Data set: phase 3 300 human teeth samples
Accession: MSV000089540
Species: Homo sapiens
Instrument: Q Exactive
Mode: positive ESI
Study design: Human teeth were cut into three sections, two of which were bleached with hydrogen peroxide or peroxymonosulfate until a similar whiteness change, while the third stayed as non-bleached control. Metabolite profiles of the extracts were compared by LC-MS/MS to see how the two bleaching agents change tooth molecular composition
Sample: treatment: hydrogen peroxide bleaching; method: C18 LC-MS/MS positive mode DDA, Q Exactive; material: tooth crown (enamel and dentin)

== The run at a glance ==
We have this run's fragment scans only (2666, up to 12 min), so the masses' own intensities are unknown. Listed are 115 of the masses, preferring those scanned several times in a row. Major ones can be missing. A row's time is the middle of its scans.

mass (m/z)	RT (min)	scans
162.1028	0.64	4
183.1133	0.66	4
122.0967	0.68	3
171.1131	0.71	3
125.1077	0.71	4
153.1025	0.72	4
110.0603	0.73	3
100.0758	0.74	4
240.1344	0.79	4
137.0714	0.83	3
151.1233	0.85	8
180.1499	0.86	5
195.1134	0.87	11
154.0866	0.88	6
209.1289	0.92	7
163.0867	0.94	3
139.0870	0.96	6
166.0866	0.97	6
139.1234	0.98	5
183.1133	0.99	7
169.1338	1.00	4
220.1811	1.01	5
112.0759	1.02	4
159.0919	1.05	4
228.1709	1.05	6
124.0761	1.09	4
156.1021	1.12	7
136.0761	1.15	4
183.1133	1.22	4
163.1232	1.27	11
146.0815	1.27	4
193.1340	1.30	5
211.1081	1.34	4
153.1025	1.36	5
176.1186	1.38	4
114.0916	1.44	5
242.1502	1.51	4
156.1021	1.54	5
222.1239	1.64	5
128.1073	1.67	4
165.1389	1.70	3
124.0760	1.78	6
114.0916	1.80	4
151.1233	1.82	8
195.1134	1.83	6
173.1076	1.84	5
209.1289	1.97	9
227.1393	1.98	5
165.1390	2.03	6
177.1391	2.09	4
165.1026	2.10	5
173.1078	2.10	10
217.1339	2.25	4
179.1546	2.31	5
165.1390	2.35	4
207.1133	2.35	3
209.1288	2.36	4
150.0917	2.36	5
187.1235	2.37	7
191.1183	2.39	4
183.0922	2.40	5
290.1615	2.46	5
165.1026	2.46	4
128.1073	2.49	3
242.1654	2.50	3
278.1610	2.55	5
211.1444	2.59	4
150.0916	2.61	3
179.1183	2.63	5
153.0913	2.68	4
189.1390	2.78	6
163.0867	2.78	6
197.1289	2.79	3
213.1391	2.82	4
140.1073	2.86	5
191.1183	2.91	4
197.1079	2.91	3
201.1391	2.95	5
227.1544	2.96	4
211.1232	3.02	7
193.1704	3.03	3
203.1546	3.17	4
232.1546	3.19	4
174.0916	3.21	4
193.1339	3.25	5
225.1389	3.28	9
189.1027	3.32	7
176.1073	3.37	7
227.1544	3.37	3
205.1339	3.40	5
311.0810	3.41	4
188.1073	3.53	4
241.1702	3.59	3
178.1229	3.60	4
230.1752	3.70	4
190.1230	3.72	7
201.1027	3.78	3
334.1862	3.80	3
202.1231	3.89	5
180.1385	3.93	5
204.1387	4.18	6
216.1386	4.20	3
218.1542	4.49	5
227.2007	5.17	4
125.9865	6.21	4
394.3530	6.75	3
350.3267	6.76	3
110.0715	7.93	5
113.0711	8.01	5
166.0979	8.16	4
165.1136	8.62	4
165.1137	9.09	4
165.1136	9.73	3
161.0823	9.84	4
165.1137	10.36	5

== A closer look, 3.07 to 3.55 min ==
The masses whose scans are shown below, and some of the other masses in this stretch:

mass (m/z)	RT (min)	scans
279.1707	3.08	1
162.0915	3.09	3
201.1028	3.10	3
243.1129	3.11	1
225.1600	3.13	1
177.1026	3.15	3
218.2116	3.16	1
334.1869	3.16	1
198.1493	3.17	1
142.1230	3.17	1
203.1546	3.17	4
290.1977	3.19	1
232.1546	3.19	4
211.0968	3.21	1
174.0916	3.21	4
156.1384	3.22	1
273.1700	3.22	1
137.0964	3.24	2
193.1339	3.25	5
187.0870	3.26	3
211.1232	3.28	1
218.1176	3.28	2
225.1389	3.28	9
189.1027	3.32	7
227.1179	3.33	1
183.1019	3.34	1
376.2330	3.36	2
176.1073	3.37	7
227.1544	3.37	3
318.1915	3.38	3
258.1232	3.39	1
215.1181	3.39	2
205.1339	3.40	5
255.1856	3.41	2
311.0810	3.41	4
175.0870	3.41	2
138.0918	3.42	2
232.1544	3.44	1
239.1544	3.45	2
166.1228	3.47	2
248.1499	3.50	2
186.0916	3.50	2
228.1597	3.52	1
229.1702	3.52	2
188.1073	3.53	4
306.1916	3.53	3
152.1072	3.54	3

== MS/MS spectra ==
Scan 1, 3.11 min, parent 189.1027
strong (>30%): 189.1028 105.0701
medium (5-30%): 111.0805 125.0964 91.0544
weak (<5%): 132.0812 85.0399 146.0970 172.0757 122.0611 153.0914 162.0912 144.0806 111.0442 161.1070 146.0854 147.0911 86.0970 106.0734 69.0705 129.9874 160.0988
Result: Ion formula C11H13N2O+; adduct and structure open.
Fragment ions:
- 189.1028 precursor
- 172.0757 C11H10NO+
- 162.0912 C10H12NO+
- 161.1070 C10H13N2+
- 146.0970 C10H12N+
- 144.0806 C10H10N+
- 132.0812 C9H10N+
- 122.0611 C7H8NO+
- 111.0805 C7H11O+
- 105.0701 C8H9+
- 91.0544 C7H7+
- 85.0399 C3H5N2O+

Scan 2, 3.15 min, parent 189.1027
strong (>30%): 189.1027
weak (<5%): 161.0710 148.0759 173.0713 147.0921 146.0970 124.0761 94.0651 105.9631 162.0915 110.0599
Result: Ion formula C11H13N2O+; adduct and structure open.
Fragment ions:
- 189.1027 precursor
- 173.0713 C10H9N2O+
- 162.0915 C10H12NO+
- 161.0710 C9H9N2O+
- 148.0759 C9H10NO+
- 147.0921 C9H11N2+
- 146.0970 C10H12N+
- 124.0761 C7H10NO+
- 110.0599 C6H8NO+
- 94.0651 C6H8N+

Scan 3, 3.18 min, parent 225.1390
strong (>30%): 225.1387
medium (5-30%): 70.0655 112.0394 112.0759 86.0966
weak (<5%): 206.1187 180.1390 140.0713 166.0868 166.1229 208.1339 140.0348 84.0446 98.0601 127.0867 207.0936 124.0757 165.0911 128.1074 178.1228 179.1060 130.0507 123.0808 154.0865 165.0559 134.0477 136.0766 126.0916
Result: By mass alone: 86.0966 C5H12N+. Possible markers: 86.0966 (leucine or isoleucine immonium).

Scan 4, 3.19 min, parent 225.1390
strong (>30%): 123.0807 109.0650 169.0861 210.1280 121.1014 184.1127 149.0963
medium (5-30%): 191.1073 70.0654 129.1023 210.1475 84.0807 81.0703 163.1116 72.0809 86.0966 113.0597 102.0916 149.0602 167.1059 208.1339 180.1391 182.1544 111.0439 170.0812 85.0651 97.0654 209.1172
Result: Tentative composition C15H17N2+. Possibly formed in the source. Much of the strong signal is not assigned to this ion.

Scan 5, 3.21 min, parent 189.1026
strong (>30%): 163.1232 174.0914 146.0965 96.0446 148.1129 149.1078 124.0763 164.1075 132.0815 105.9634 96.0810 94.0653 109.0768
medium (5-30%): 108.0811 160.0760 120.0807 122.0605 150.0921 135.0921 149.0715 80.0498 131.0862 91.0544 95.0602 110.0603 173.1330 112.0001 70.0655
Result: Ion formula C11H13N2O+; adduct and structure open. This scan alone may not settle the call.
Fragment ions:
- 160.0760 C10H10NO+
- 150.0921 C9H12NO+
- 149.0715 C8H9N2O+
- 146.0965 C10H12N+
- 135.0921 C8H11N2+
- 132.0815 C9H10N+
- 131.0862 C10H11+
- 124.0763 C7H10NO+
- 122.0605 C7H8NO+
- 120.0807 C8H10N+
- 110.0603 C6H8NO+
- 109.0768 C6H9N2+
- 108.0811 C7H10N+
- 96.0810 C6H10N+
- 96.0446 C5H6NO+
- 95.0602 C5H7N2+
- 94.0653 C6H8N+
- 91.0544 C7H7+
- 80.0498 C5H6N+
- 70.0655 C4H8N+

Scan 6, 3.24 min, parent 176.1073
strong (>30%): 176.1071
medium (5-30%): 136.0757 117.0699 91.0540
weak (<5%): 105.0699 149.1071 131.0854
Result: Ion formula C11H14NO+; adduct and structure open.
Fragment ions:
- 176.1071 precursor
- 136.0757 C8H10NO+
- 131.0854 C10H11+
- 117.0699 C9H9+
- 105.0699 C8H9+
- 91.0540 C7H7+

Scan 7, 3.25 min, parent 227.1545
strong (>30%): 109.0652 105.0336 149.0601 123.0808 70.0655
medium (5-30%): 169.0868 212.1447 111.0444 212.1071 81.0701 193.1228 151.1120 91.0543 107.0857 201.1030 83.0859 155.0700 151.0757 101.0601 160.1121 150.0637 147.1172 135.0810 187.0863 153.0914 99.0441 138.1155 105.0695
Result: Tentative composition C15H19N2+. This scan alone may not settle the call. Much of the strong signal is not assigned to this ion.

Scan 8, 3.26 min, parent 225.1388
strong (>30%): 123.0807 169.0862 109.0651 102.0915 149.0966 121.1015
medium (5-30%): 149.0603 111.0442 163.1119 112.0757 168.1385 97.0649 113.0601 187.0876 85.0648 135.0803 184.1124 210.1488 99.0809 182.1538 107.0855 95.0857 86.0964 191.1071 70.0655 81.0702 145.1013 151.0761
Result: By mass alone: 145.1013 C11H13+, 121.1015 C9H13+, 107.0855 C8H11+, 102.0915 C5H12NO+, 95.0857 C7H11+, 86.0964 C5H12N+.

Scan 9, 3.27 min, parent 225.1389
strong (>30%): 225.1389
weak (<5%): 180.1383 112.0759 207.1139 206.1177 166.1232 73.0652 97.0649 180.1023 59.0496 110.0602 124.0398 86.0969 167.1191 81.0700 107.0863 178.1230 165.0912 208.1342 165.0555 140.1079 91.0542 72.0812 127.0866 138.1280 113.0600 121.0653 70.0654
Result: By mass alone: 107.0863 C8H11+, 91.0542 C7H7+, 86.0969 C5H12N+, 81.0700 C6H9+, 72.0812 C4H10N+, 59.0496 C3H7O+. Possible markers: 91.0542 (benzyl or tropylium), 86.0969 (leucine or isoleucine immonium).

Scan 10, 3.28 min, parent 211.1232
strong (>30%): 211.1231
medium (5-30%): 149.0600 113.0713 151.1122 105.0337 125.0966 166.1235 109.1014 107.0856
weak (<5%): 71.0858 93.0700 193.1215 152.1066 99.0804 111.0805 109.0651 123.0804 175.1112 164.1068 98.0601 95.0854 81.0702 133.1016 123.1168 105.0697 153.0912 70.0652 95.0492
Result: By mass alone: 123.1168 C9H15+, 109.1014 C8H13+, 107.0856 C8H11+, 105.0697 C8H9+, 95.0854 C7H11+, 93.0700 C7H9+, 81.0702 C6H9+, 71.0858 C5H11+.

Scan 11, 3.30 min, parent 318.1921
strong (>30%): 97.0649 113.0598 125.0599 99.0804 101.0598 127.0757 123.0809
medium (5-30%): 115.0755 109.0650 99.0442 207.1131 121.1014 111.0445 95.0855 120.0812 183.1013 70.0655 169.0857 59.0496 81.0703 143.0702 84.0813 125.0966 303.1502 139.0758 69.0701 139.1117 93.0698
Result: Likely formula C15H24O6 ([M+NH4]+, ion C15H28NO6+).
Fragment ions:
- 183.1013 C10H15O3+
- 169.0857 C9H13O3+
- 143.0702 C7H11O3+
- 139.1117 C9H15O+
- 139.0758 C8H11O2+
- 127.0757 C7H11O2+
- 125.0966 C8H13O+
- 125.0599 C7H9O2+
- 123.0809 C8H11O+
- 121.1014 C9H13+
- 115.0755 C6H11O2+
- 113.0598 C6H9O2+
- 111.0445 C6H7O2+
- 109.0650 C7H9O+
- 101.0598 C5H9O2+
- 99.0804 C6H11O+
- 99.0442 C5H7O2+
- 97.0649 C6H9O+
- 95.0855 C7H11+
- 93.0698 C7H9+
- 81.0703 C6H9+
- 69.0701 C5H9+
- 59.0496 C3H7O+

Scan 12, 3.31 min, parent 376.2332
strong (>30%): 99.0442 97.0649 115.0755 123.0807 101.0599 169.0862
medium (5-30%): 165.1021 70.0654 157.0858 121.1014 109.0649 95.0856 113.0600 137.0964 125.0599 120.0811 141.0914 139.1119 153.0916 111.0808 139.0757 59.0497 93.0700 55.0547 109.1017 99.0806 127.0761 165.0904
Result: Ion formula C18H34NO7+; adduct and structure open.
Fragment ions:
- 169.0862 C9H13O3+
- 165.0904 C10H13O2+
- 157.0858 C8H13O3+
- 153.0916 C9H13O2+
- 141.0914 C8H13O2+
- 139.1119 C9H15O+
- 139.0757 C8H11O2+
- 137.0964 C9H13O+
- 127.0761 C7H11O2+
- 125.0599 C7H9O2+
- 123.0807 C8H11O+
- 121.1014 C9H13+
- 115.0755 C6H11O2+
- 113.0600 C6H9O2+
- 111.0808 C7H11O+
- 109.1017 C8H13+
- 109.0649 C7H9O+
- 101.0599 C5H9O2+
- 99.0806 C6H11O+
- 99.0442 C5H7O2+
- 97.0649 C6H9O+
- 95.0856 C7H11+
- 93.0700 C7H9+
- 59.0497 C3H7O+
- 55.0547 C4H7+

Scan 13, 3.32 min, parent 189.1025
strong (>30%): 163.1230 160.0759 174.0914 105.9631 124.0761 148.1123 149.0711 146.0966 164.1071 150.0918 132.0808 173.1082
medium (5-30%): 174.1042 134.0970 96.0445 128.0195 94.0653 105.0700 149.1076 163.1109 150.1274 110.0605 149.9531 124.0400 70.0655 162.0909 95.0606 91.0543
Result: Ion formula C11H13N2O+; adduct and structure open. This scan alone may not settle the call.
Fragment ions:
- 162.0909 C10H12NO+
- 160.0759 C10H10NO+
- 150.0918 C9H12NO+
- 149.0711 C8H9N2O+
- 146.0966 C10H12N+
- 134.0970 C9H12N+
- 132.0808 C9H10N+
- 124.0761 C7H10NO+
- 110.0605 C6H8NO+
- 105.0700 C8H9+
- 96.0445 C5H6NO+
- 95.0606 C5H7N2+
- 94.0653 C6H8N+
- 91.0543 C7H7+
- 70.0655 C4H8N+

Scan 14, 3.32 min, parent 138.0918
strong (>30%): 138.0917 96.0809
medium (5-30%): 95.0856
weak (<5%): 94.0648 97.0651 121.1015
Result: Likely formula C8H11NO ([M+H]+, ion C8H12NO+).
Candidates for C8H11NO [M+H]+, with the chance of each:
- 2-Acetyl-1-ethylpyrrole, CCn1cccc1C(C)=O (0.13)
- 4-ethylidene-1-azabicyclo[3.2.0]heptan-7-one, CC=C1CCN2C(=O)CC12 (0.05)
- other (0.82)
Fragment ions:
- 138.0917 precursor
- 97.0651 C6H9O+
- 96.0809 C6H10N+
- 95.0856 C7H11+
- 94.0648 C6H8N+

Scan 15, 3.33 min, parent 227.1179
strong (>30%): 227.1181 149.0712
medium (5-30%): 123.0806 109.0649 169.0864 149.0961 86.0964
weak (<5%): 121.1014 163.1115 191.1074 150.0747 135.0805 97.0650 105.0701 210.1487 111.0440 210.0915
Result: Ion formula C14H15N2O+; adduct and structure open.
Fragment ions:
- 227.1181 precursor
- 149.0961 C10H13O+
- 149.0712 C8H9N2O+
- 135.0805 C9H11O+
- 123.0806 C8H11O+
- 109.0649 C7H9O+
- 105.0701 C8H9+
- 97.0650 C6H9O+

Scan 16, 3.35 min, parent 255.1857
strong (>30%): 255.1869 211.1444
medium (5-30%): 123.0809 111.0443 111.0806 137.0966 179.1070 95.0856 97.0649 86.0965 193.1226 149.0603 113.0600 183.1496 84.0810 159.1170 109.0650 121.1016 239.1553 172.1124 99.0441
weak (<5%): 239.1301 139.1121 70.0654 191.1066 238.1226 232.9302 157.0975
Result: Ion formula C17H23N2+; adduct and structure open. This scan alone may not settle the call.

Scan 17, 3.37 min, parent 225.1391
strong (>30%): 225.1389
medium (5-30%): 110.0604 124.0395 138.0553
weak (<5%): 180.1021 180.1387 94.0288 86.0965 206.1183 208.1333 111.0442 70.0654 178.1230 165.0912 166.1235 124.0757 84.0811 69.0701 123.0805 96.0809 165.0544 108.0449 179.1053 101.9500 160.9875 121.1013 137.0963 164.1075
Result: By mass alone: 121.1013 C9H13+, 86.0965 C5H12N+, 69.0701 C5H9+. Possible markers: 86.0965 (leucine or isoleucine immonium).

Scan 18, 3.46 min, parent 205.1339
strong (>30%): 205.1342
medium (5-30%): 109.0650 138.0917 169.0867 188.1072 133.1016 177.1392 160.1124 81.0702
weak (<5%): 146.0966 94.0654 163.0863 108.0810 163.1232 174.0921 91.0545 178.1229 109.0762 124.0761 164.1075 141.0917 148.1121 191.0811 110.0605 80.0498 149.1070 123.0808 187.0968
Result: Ion formula C12H17N2O+; adduct and structure open.
Fragment ions:
- 205.1342 precursor
- 188.1072 C12H14NO+
- 178.1229 C11H16NO+
- 177.1392 C11H17N2+
- 174.0921 C11H12NO+
- 164.1075 C10H14NO+
- 163.1232 C10H15N2+
- 163.0863 C9H11N2O+
- 160.1124 C11H14N+
- 149.1070 C9H13N2+
- 148.1121 C10H14N+
- 146.0966 C10H12N+
- 138.0917 C8H12NO+
- 133.1016 C10H13+
- 124.0761 C7H10NO+
- 123.0808 C8H11O+
- 110.0605 C6H8NO+
- 109.0762 C6H9N2+
- 109.0650 C7H9O+
- 108.0810 C7H10N+
- 94.0654 C6H8N+
- 91.0545 C7H7+
- 81.0702 C6H9+
- 80.0498 C5H6N+

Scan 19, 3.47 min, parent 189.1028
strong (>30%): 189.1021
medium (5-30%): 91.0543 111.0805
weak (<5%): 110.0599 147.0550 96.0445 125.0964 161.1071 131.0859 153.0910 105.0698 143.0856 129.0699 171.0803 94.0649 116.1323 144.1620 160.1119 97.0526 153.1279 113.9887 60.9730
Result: Tentative composition C11H13N2O+. This scan alone may not settle the call.
Fragment ions:
- 189.1021 precursor
- 161.1071 C10H13N2+
- 147.0550 C8H7N2O+
- 131.0859 C10H11+
- 129.0699 C10H9+
- 111.0805 C7H11O+
- 110.0599 C6H8NO+
- 105.0698 C8H9+
- 96.0445 C5H6NO+
- 94.0649 C6H8N+
- 91.0543 C7H7+

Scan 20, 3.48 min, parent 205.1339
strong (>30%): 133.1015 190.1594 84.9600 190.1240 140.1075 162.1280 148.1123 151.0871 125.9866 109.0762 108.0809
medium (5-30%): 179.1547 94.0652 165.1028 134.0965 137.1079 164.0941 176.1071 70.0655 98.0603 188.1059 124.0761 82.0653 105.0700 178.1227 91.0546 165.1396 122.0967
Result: Tentative composition C12H17N2O+. This scan alone may not settle the call.
Fragment ions:
- 178.1227 C11H16NO+
- 176.1071 C11H14NO+
- 165.1028 C9H13N2O+
- 164.0941 C9H12N2O+•
- 162.1280 C11H16N+
- 151.0871 C8H11N2O+
- 148.1123 C10H14N+
- 140.1075 C8H14NO+
- 137.1079 C8H13N2+
- 134.0965 C9H12N+
- 133.1015 C10H13+
- 124.0761 C7H10NO+
- 122.0967 C8H12N+
- 109.0762 C6H9N2+
- 108.0809 C7H10N+
- 105.0700 C8H9+
- 98.0603 C5H8NO+
- 94.0652 C6H8N+
- 91.0546 C7H7+
- 82.0653 C5H8N+
- 70.0655 C4H8N+

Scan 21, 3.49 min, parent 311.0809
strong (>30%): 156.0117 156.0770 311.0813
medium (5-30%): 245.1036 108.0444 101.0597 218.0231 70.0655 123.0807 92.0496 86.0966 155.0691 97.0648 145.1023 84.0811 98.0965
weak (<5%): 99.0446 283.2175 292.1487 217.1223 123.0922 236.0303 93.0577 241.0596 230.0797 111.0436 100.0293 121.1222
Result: C12H14N4O4S, [M+H]+: Sulfadimethoxine or an isomer (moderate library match). COc1cc(NS(=O)(=O)c2ccc(N)cc2)nc(OC)n1 The isomer Sulfadoxine (COc1ncnc(NS(=O)(=O)c2ccc(N)cc2)c1OC) fits about as well.
Fragment ions:
- 311.0813 precursor
- 245.1036 C12H13N4O2+
- 218.0231 C6H8N3O4S+
- 156.0770 C6H10N3O2+
- 156.0117 C6H6NO2S+
- 108.0444 C6H6NO+
- 92.0496 C6H6N+

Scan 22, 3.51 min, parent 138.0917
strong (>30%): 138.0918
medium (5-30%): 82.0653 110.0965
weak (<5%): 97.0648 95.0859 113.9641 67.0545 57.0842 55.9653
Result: Ion formula C8H12NO+; adduct and structure open.
Fragment ions:
- 138.0918 precursor
- 110.0965 C7H12N+
- 97.0648 C6H9O+
- 95.0859 C7H11+
- 82.0653 C5H8N+
- 67.0545 C5H7+

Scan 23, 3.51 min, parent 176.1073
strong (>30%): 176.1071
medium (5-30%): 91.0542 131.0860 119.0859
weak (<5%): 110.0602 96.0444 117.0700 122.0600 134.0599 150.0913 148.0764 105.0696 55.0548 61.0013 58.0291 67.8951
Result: Ion formula C11H14NO+; adduct and structure open.
Fragment ions:
- 176.1071 precursor
- 150.0913 C9H12NO+
- 148.0764 C9H10NO+
- 134.0599 C8H8NO+
- 131.0860 C10H11+
- 122.0600 C7H8NO+
- 119.0859 C9H11+
- 117.0700 C9H9+
- 110.0602 C6H8NO+
- 105.0696 C8H9+
- 96.0444 C5H6NO+
- 91.0542 C7H7+
- 58.0291 C2H4NO+
- 55.0548 C4H7+

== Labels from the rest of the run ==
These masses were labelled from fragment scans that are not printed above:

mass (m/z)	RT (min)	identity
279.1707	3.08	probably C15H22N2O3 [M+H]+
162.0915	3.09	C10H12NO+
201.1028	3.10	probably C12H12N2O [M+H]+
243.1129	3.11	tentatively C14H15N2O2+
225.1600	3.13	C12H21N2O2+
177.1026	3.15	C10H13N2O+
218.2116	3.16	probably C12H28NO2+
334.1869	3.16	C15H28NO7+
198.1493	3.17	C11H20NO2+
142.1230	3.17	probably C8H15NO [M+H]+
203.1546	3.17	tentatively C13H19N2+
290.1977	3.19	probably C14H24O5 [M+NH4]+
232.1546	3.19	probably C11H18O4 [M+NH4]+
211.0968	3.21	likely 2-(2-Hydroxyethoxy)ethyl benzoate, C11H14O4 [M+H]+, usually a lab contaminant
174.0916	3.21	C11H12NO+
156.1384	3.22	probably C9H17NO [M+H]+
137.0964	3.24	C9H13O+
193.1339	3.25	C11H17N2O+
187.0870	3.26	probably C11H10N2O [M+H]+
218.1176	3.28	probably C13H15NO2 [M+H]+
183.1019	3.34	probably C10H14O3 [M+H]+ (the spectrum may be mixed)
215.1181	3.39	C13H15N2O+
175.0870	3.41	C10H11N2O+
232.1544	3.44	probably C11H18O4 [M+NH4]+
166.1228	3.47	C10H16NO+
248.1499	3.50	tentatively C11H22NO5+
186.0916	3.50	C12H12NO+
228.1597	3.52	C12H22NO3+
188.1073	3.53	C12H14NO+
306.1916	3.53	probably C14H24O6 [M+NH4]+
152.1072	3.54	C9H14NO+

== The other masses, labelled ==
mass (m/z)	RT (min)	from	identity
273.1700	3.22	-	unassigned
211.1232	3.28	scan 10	unassigned
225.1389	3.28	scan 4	tentatively C15H17N2+ (the spectrum may be mixed)
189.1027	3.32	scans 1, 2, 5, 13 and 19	C11H13N2O+
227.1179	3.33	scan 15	C14H15N2O+
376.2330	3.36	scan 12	C18H34NO7+
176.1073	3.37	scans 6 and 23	C11H14NO+
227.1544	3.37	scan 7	tentatively C15H19N2+ (the spectrum may be mixed)
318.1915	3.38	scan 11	probably C15H24O6 [M+NH4]+
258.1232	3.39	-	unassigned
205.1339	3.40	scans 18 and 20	C12H17N2O+
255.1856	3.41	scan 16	probably C17H23N2+
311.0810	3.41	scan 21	tentatively Sulfadimethoxine or an isomer, C12H14N4O4S [M+H]+, often an added standard
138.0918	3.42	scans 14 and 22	probably C8H11NO [M+H]+
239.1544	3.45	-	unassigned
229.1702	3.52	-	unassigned